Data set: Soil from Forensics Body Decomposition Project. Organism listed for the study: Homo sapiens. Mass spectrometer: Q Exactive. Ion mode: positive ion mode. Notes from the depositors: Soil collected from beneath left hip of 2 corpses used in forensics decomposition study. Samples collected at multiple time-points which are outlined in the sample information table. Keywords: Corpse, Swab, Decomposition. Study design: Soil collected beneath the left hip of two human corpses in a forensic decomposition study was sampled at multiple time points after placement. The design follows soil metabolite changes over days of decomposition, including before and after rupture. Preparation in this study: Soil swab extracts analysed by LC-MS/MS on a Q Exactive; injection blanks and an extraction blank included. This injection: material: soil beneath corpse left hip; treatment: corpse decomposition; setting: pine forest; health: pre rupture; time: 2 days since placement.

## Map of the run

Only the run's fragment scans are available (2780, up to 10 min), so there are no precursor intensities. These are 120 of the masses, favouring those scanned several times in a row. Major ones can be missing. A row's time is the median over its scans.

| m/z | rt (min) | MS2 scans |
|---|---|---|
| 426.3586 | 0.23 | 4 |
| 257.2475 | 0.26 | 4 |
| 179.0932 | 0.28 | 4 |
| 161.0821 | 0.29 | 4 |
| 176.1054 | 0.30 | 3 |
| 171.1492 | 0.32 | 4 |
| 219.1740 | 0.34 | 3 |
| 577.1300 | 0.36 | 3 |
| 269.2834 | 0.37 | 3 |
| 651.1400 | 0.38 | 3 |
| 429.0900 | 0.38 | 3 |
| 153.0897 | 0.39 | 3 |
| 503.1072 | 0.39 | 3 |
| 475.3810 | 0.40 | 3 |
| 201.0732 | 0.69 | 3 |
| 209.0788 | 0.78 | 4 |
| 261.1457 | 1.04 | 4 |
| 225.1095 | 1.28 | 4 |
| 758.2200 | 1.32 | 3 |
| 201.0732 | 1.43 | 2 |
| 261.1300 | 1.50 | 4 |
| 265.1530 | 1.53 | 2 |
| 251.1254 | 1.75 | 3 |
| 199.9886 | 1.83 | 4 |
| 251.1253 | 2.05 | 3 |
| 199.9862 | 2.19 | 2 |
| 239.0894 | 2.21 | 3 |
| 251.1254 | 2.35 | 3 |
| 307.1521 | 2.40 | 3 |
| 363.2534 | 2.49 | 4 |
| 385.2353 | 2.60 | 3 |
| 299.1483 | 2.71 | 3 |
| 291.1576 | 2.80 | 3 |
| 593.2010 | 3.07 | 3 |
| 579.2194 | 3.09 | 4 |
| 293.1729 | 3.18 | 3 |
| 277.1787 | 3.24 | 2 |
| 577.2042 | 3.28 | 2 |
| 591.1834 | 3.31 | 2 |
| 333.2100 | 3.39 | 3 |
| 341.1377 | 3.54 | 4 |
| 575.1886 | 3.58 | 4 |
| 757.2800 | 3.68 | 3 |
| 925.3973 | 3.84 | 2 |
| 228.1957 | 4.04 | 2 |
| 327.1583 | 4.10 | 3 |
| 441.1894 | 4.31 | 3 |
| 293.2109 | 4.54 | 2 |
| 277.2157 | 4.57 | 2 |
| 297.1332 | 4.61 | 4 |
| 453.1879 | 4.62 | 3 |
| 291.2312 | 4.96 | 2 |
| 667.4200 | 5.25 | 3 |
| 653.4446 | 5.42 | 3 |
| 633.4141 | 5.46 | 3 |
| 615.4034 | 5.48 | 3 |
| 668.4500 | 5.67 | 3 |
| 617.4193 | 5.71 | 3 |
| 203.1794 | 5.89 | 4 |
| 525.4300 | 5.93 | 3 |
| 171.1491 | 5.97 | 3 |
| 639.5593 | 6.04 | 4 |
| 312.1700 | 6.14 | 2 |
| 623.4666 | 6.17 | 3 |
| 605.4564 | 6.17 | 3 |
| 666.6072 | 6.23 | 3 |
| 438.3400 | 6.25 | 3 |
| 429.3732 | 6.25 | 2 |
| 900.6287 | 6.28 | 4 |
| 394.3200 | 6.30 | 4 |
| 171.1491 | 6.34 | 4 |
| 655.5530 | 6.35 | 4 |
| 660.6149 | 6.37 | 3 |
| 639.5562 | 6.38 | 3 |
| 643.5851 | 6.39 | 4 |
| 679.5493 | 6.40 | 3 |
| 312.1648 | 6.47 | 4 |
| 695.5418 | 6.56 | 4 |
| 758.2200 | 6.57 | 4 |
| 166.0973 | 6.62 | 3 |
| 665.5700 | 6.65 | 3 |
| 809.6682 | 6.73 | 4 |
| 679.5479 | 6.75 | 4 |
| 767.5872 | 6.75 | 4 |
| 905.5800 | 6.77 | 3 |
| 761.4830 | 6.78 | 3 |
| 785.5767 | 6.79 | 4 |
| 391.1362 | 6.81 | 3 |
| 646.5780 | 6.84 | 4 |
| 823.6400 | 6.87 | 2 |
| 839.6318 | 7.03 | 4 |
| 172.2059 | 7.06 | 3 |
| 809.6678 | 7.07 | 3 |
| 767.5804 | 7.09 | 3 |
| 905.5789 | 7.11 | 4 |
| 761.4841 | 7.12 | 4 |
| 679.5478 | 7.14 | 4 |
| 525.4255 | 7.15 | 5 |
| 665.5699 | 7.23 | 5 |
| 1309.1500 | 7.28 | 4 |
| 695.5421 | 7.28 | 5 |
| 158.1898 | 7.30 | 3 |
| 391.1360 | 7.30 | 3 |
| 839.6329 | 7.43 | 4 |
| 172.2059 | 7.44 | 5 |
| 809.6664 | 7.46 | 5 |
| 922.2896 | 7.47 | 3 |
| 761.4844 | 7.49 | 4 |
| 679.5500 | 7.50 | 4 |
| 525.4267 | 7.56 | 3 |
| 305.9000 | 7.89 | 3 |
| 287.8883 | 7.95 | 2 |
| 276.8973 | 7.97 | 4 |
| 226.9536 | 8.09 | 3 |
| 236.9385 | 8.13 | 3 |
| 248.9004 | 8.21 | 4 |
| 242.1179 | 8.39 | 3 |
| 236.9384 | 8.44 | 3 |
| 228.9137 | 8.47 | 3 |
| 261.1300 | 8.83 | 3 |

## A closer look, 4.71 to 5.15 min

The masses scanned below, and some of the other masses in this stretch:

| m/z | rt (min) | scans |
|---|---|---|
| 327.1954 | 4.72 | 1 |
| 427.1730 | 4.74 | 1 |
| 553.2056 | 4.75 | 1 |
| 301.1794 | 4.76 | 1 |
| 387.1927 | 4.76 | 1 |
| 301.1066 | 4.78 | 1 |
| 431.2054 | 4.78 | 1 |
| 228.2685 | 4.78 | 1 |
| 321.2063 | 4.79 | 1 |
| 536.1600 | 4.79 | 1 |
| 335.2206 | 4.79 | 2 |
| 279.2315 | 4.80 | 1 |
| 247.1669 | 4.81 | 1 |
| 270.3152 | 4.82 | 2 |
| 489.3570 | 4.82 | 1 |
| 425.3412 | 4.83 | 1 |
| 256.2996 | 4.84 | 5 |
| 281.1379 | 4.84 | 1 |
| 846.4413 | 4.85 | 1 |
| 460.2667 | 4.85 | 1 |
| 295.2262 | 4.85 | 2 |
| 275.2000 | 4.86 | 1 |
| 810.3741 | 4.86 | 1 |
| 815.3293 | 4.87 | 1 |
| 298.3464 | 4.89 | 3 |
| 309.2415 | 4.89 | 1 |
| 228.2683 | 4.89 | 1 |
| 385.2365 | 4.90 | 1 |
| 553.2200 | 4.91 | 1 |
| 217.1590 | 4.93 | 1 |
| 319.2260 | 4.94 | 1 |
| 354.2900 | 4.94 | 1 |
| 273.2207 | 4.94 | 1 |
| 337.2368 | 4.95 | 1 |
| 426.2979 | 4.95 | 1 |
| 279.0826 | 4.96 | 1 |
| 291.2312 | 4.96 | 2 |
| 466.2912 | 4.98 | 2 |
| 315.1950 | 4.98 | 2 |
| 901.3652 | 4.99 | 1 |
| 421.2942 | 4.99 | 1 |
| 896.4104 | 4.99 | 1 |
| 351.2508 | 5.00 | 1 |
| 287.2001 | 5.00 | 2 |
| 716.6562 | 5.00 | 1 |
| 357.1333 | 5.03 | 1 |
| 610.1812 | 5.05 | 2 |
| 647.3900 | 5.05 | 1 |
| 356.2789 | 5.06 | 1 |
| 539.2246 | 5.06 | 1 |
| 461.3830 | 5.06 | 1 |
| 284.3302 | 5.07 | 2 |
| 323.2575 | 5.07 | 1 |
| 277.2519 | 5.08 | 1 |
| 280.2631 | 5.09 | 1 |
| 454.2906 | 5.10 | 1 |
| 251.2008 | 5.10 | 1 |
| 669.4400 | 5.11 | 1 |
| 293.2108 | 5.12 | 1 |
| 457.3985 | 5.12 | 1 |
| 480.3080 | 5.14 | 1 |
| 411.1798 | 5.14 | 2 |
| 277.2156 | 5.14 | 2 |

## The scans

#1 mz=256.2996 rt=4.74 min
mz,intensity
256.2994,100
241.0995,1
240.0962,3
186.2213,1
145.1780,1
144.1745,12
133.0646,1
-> The ion is C17H38N+. Estimated probability 0.98. Likely class: Organonitrogen compounds.
Assigned peaks: 256.2994 = C17H38N+ precursor; 186.2213 = C12H28N+ (C5H10 lost); 144.1745 = C9H22N+

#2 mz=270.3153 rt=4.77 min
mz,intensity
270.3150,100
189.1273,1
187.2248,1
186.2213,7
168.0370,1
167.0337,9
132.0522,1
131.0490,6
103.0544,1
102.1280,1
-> Best ion formula, uncertain: C18H40N+.

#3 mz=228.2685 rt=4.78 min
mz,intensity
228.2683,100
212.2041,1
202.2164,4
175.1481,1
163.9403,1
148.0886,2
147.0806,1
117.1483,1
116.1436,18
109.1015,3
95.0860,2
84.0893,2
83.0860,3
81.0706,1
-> The ion is C15H34N+. A better scan would help confirm this. Estimated probability 0.95.
Assigned peaks: 228.2683 = C15H34N+ precursor; 116.1436 = C7H18N+; 83.0860 = C6H11+

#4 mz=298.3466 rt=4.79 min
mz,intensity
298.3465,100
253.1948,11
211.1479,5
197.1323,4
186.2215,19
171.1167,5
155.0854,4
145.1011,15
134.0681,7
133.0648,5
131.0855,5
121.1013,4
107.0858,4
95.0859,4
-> Best ion formula, uncertain: C20H44N+.

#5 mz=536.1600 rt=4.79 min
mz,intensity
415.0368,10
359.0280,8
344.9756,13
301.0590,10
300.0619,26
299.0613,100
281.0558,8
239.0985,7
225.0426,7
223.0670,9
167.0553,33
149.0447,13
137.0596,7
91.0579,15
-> Reads as siloxane background ion. Estimated probability 0.95.

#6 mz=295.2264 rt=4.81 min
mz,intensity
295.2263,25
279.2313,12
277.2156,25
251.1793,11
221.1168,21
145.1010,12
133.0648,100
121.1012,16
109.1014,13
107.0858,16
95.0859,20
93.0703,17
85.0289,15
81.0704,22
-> The ion is C18H31O3+. Estimated probability 1.00.
Assigned peaks: 295.2263 = C18H31O3+ precursor; 277.2156 = C18H29O2+ (H2O lost); 145.1010 = C11H13+; 133.0648 = C9H9O+; 121.1012 = C9H13+; 109.1014 = C8H13+; 107.0858 = C8H11+; 95.0859 = C7H11+; 93.0703 = C7H9+; 85.0289 = C4H5O2+; 81.0704 = C6H9+

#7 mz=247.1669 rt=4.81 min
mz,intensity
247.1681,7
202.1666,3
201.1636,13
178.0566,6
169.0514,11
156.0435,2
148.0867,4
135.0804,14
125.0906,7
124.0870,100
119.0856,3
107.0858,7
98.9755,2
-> The ion at 124.0870 would be the monomer if this is a proton-bound dimer. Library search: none. No formula scored well. Small ions: 124.0870 C6H10N3+, 107.0858 C8H11+.

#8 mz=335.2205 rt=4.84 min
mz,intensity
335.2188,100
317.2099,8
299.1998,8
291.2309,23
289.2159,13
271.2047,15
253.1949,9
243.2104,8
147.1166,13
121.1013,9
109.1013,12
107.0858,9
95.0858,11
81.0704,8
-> Formula only (level 4): C20H30O4, [M+H]+.
Assigned peaks: 335.2188 = C20H31O4+ precursor; 299.1998 = C20H27O2+ (2 H2O lost); 291.2309 = C19H31O2+ (CO2 lost); 289.2159 = C19H29O2+ (CH2O2 lost); 271.2047 = C19H27O+ (CH2O2 + H2O lost); 253.1949 = C19H25+; 243.2104 = C18H27+ (C2H4O4 lost); 147.1166 = C11H15+; 121.1013 = C9H13+; 109.1013 = C8H13+; 107.0858 = C8H11+; 95.0858 = C7H11+; 81.0704 = C6H9+

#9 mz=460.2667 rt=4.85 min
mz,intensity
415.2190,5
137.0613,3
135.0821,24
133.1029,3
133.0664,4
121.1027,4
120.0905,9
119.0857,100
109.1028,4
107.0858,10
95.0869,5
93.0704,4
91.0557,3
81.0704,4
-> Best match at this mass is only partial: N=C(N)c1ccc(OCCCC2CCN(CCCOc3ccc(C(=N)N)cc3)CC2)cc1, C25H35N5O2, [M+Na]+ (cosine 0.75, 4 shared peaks). No formula scored well. Small ions: 119.0857 C9H11+, 107.0858 C8H11+.

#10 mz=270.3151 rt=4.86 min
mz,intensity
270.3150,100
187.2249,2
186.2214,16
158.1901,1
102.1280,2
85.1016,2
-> The ion is C18H40N+. Estimated probability 1.00. Likely class: Organonitrogen compounds.
Assigned peaks: 270.3150 = C18H40N+ precursor; 186.2214 = C12H28N+ (C6H12 lost); 158.1901 = C10H24N+; 102.1280 = C6H16N+; 85.1016 = C6H13+

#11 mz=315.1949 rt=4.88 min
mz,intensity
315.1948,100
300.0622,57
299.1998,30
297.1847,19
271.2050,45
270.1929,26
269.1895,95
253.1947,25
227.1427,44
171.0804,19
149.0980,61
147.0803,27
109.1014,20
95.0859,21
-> The ion is C20H27O3+. Estimated probability 0.99.
Assigned peaks: 315.1948 = C20H27O3+ precursor; 297.1847 = C20H25O2+ (H2O lost); 271.2050 = C19H27O+ (CO2 lost); 269.1895 = C19H25O+ (CH2O2 lost); 253.1947 = C19H25+ (CH2O3 lost); 227.1427 = C16H19O+ (C4H8O2 lost); 171.0804 = C12H11O+; 147.0803 = C10H11O+; 109.1014 = C8H13+; 95.0859 = C7H11+
Chance of each structure for C20H26O3 [M+H]+: CC(C)c1ccc2c(c1)C(=O)CC1C(C)(C(=O)O)CCCC21C, p=0.06; 12-Oxograndiflorenic acid, C=C1CC23CCC4C(C)(C(=O)O)CCCC4(C)C2=CC(=O)C1C3, p=0.04; other, p=0.90

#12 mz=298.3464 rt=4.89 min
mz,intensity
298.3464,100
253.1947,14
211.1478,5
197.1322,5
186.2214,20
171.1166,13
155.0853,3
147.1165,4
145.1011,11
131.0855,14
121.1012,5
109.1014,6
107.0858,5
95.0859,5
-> The ion is C20H44N+.

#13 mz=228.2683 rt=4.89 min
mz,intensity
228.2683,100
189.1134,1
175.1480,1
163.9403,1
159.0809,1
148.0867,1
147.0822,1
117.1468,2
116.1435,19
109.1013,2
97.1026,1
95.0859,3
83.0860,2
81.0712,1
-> The ion is C15H34N+. A better scan would help confirm this. Estimated probability 0.95.
Assigned peaks: 228.2683 = C15H34N+ precursor; 116.1435 = C7H18N+; 83.0860 = C6H11+

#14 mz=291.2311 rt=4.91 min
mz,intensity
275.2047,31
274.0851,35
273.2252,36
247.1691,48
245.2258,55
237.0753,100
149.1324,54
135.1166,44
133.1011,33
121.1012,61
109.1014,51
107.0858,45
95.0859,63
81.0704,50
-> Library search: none. No formula scored well. Precursor loses CH2O2 to 245.2258. Small ions: 149.1324 C11H17+, 135.1166 C10H15+, 133.1011 C10H13+, 121.1012 C9H13+, 109.1014 C8H13+, 107.0858 C8H11+, 95.0859 C7H11+, 81.0704 C6H9+.

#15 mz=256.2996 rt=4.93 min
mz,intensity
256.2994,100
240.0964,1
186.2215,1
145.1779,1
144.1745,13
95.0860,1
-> The ion is C17H38N+. Estimated probability 1.00.
Assigned peaks: 256.2994 = C17H38N+ precursor; 186.2215 = C12H28N+ (C5H10 lost); 144.1745 = C9H22N+

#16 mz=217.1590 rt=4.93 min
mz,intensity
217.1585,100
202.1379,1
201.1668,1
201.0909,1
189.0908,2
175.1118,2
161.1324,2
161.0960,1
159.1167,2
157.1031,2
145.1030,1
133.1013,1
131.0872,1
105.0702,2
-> The ion is C15H21O+.

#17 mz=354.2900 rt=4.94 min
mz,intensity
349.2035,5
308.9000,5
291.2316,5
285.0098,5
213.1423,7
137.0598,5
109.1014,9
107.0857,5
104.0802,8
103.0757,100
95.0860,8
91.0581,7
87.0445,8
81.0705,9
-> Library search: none. No formula scored well. Small ions: 109.1014 C8H13+, 107.0857 C8H11+, 103.0757 C5H11O2+, 95.0860 C7H11+, 87.0445 C4H7O2+, 81.0705 C6H9+.

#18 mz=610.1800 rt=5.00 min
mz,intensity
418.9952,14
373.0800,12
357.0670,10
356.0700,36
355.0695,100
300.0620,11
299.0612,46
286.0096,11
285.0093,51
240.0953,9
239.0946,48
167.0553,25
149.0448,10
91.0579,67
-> Reads as siloxane background ion. Estimated probability 0.95.

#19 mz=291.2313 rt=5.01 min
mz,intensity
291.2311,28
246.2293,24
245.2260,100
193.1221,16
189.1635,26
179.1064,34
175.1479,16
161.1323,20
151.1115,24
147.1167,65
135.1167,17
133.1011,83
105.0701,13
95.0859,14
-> The ion is C19H31O2+. Estimated probability 0.96.
Assigned peaks: 291.2311 = C19H31O2+ precursor; 245.2260 = C18H29+ (CH2O2 lost); 193.1221 = C12H17O2+ (C7H14 lost); 189.1635 = C14H21+; 179.1064 = C11H15O2+; 175.1479 = C13H19+; 161.1323 = C12H17+; 151.1115 = C10H15O+; 147.1167 = C11H15+; 135.1167 = C10H15+; 133.1011 = C10H13+; 105.0701 = C8H9+; 95.0859 = C7H11+

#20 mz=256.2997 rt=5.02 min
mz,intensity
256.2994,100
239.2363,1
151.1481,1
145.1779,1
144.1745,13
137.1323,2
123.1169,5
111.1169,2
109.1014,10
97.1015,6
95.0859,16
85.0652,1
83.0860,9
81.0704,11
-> The ion is C17H38N+. A better scan would help confirm this.

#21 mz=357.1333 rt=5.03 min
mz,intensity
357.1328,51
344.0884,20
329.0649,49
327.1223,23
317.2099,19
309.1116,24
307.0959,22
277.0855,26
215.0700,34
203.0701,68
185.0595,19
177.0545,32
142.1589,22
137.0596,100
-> The ion is C20H21O6+. Estimated probability 1.00.
Assigned peaks: 357.1328 = C20H21O6+ precursor; 327.1223 = C19H19O5+ (CH2O lost); 309.1116 = C19H17O4+ (CH4O2 lost); 307.0959 = C19H15O4+; 277.0855 = C18H13O3+; 215.0700 = C13H11O3+; 203.0701 = C12H11O3+; 185.0595 = C12H9O2+; 177.0545 = C10H9O3+; 137.0596 = C8H9O2+
Chance of each structure: Balanophonin, COc1cc(C2Oc3c(OC)cc(C=CC=O)cc3C2CO)ccc1O as [M+H]+, p=0.17; Erythro-Guaiacylglycerol-beta-coniferyl aldehyde ether, COc1cc(C(O)C(CO)Oc2ccc(C=CC=O)cc2OC)ccc1O as [M+H-H2O]+, p=0.04; Pluviatilol, COc1cc(C2OCC3C(c4ccc5c(c4)OCO5)OCC23)ccc1O as [M+H]+, p=0.03; other, p=0.76

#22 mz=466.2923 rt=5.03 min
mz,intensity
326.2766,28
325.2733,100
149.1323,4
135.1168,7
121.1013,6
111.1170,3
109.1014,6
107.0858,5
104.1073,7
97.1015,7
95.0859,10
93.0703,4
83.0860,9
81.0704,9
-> Level 3: LPE 17:1 | C22H44NO7P | [M+H]+. The chain is known only by its carbons and double bonds.
Assigned peaks: 325.2733 = C20H37O3+; 135.1168 = C10H15+; 121.1013 = C9H13+; 109.1014 = C8H13+; 107.0858 = C8H11+; 97.1015 = C7H13+; 95.0859 = C7H11+; 93.0703 = C7H9+; 83.0860 = C6H11+; 81.0704 = C6H9+

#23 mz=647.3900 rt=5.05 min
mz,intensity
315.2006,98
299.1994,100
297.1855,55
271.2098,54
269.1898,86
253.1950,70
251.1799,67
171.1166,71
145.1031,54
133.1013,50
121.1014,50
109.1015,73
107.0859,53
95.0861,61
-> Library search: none. No formula scored well. Small ions: 171.1166 C13H15+, 133.1013 C10H13+, 121.1014 C9H13+, 109.1015 C8H13+, 107.0859 C8H11+, 95.0861 C7H11+.

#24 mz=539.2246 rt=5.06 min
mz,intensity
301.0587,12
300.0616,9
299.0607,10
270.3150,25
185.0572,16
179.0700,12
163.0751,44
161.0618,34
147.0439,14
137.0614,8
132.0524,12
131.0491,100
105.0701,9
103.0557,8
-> Best ion formula, uncertain: C28H36NaO9+. Estimated probability 0.61.
Assigned peaks: 185.0572 = C10H10NaO2+; 179.0700 = C10H11O3+; 163.0751 = C10H11O2+; 147.0439 = C9H7O2+; 131.0491 = C9H7O+; 105.0701 = C8H9+

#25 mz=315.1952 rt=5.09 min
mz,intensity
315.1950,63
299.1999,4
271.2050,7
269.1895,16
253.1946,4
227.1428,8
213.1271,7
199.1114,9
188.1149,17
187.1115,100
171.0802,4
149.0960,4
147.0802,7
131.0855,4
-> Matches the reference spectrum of 1,4a-dimethyl-9-oxo-7-propan-2-yl-3,4,10,10a-tetrahydro-2H-phenanthrene-1-carboxylic acid. Formula C20H26O3, ion [M+H]+, structure CC(C)c1ccc2c(c1)C(=O)CC1C(C)(C(=O)O)CCCC21C.
Assigned peaks: 315.1950 = C20H27O3+ precursor; 271.2050 = C19H27O+ (CO2 lost); 269.1895 = C19H25O+ (CH2O2 lost); 253.1946 = C19H25+ (CH2O3 lost); 227.1428 = C16H19O+ (C4H8O2 lost); 213.1271 = C15H17O+; 199.1114 = C14H15O+; 187.1115 = C13H15O+; 171.0802 = C12H11O+; 147.0802 = C10H11O+; 131.0855 = C10H11+

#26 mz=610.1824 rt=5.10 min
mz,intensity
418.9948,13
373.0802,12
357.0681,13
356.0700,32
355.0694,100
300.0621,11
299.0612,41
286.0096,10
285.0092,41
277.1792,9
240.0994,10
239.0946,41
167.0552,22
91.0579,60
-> Reads as siloxane background ion. Estimated probability 0.95.

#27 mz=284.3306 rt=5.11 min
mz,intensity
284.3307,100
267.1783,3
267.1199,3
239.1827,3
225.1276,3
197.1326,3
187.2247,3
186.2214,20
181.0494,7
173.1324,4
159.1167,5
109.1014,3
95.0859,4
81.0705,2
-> Best ion formula, uncertain: C19H42N+. A better scan would help confirm this.

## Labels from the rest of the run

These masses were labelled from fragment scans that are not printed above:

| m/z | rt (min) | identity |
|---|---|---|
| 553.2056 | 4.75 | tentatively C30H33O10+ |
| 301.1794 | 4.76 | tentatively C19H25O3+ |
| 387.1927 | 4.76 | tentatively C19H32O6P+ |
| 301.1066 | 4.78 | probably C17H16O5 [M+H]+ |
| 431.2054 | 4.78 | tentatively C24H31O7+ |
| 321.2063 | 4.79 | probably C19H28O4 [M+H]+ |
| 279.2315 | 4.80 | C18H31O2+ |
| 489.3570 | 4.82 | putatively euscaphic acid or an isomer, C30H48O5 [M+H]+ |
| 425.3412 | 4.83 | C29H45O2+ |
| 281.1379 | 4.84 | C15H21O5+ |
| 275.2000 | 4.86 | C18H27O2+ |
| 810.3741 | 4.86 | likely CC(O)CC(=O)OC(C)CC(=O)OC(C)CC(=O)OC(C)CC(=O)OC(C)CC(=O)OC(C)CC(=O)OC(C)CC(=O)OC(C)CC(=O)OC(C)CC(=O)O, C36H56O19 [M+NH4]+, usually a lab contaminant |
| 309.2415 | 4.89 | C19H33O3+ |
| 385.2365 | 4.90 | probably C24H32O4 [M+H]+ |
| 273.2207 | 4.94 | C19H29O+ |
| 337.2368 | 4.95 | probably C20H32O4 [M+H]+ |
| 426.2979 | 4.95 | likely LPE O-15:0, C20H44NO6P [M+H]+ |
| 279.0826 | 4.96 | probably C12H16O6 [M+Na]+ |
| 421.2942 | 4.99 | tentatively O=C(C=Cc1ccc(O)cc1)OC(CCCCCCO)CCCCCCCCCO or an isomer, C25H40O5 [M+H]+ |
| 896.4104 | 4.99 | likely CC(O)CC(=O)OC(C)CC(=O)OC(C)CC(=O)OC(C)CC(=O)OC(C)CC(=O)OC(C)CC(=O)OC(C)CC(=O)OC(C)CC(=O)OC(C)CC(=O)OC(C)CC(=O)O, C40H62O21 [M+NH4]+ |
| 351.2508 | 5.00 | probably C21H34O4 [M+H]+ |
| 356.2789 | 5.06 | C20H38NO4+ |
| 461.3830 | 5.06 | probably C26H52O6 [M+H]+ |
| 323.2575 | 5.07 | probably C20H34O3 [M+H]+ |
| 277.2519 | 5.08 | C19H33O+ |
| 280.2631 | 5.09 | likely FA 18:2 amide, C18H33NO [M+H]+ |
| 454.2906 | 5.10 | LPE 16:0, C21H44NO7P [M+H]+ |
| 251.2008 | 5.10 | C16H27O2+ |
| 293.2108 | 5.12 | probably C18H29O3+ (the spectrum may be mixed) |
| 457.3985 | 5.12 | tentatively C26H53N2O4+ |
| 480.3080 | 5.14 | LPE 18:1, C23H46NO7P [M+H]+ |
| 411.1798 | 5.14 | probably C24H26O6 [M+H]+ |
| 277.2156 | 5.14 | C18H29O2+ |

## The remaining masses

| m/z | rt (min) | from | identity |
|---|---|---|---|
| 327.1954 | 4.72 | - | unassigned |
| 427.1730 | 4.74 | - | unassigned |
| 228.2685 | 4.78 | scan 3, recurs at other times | probably C15H34N+ (perhaps background, or a peak's tail) |
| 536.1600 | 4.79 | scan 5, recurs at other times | probably a siloxane background ion (perhaps background, or a peak's tail) |
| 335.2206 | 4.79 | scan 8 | probably C20H30O4 [M+H]+ |
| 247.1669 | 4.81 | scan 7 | unassigned |
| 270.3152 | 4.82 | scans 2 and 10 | tentatively C18H40N+ |
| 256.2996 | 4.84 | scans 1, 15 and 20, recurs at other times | C17H38N+ (perhaps background, or a peak's tail) |
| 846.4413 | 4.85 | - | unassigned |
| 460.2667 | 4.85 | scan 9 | unassigned |
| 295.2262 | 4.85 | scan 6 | C18H31O3+ |
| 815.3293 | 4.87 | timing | probably [M+Na]+ of the molecule that gives 810.3741 (C36H56O19), usually a lab contaminant |
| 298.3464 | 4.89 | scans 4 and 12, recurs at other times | tentatively C20H44N+ (perhaps background, or a peak's tail) |
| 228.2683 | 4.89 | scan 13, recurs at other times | probably C15H34N+ (perhaps background, or a peak's tail) |
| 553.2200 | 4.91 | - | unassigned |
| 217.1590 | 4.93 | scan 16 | probably C15H21O+ |
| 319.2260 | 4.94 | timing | probably [M+H-H2O]+ of the molecule that gives 337.2368 (C20H32O4) |
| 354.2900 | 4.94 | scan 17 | unassigned |
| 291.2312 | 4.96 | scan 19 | C19H31O2+ |
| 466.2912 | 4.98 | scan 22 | LPE 17:1, C22H44NO7P [M+H]+ |
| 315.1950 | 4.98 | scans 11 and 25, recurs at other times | putatively 1,4a-dimethyl-9-oxo-7-propan-2-yl-3,4,10,10a-tetrahydro-2H-phenanthrene-1-carboxylic acid, C20H26O3 [M+H]+ (perhaps background, or a peak's tail) |
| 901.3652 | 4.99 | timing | probably [M+Na]+ of the molecule that gives 896.4104 (C40H62O21) |
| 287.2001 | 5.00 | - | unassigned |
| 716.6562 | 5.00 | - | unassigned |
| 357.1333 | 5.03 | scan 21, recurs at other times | C20H21O6+ (perhaps background, or a peak's tail) |
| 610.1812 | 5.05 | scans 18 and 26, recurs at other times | probably a siloxane background ion (perhaps background, or a peak's tail) |
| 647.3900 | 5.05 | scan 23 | unassigned |
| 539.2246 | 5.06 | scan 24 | tentatively C28H36NaO9+ |
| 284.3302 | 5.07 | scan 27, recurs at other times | tentatively C19H42N+ (perhaps background, or a peak's tail) |
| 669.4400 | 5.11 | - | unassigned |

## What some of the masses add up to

- At 4.86 min, 2 masses probably come from one molecule, likely CC(O)CC(=O)OC(C)CC(=O)OC(C)CC(=O)OC(C)CC(=O)OC(C)CC(=O)OC(C)CC(=O)OC(C)CC(=O)OC(C)CC(=O)OC(C)CC(=O)O (C36H56O19), usually a lab contaminant: 810.3741 [M+NH4]+ and 815.3293 [M+Na]+.
- At 4.95 min, 2 masses probably come from one molecule, C20H32O4: 337.2368 [M+H]+ and 319.2260 [M+H-H2O]+.
- At 4.99 min, 2 masses probably come from one molecule, likely CC(O)CC(=O)OC(C)CC(=O)OC(C)CC(=O)OC(C)CC(=O)OC(C)CC(=O)OC(C)CC(=O)OC(C)CC(=O)OC(C)CC(=O)OC(C)CC(=O)OC(C)CC(=O)O (C40H62O21): 896.4104 [M+NH4]+ and 901.3652 [M+Na]+.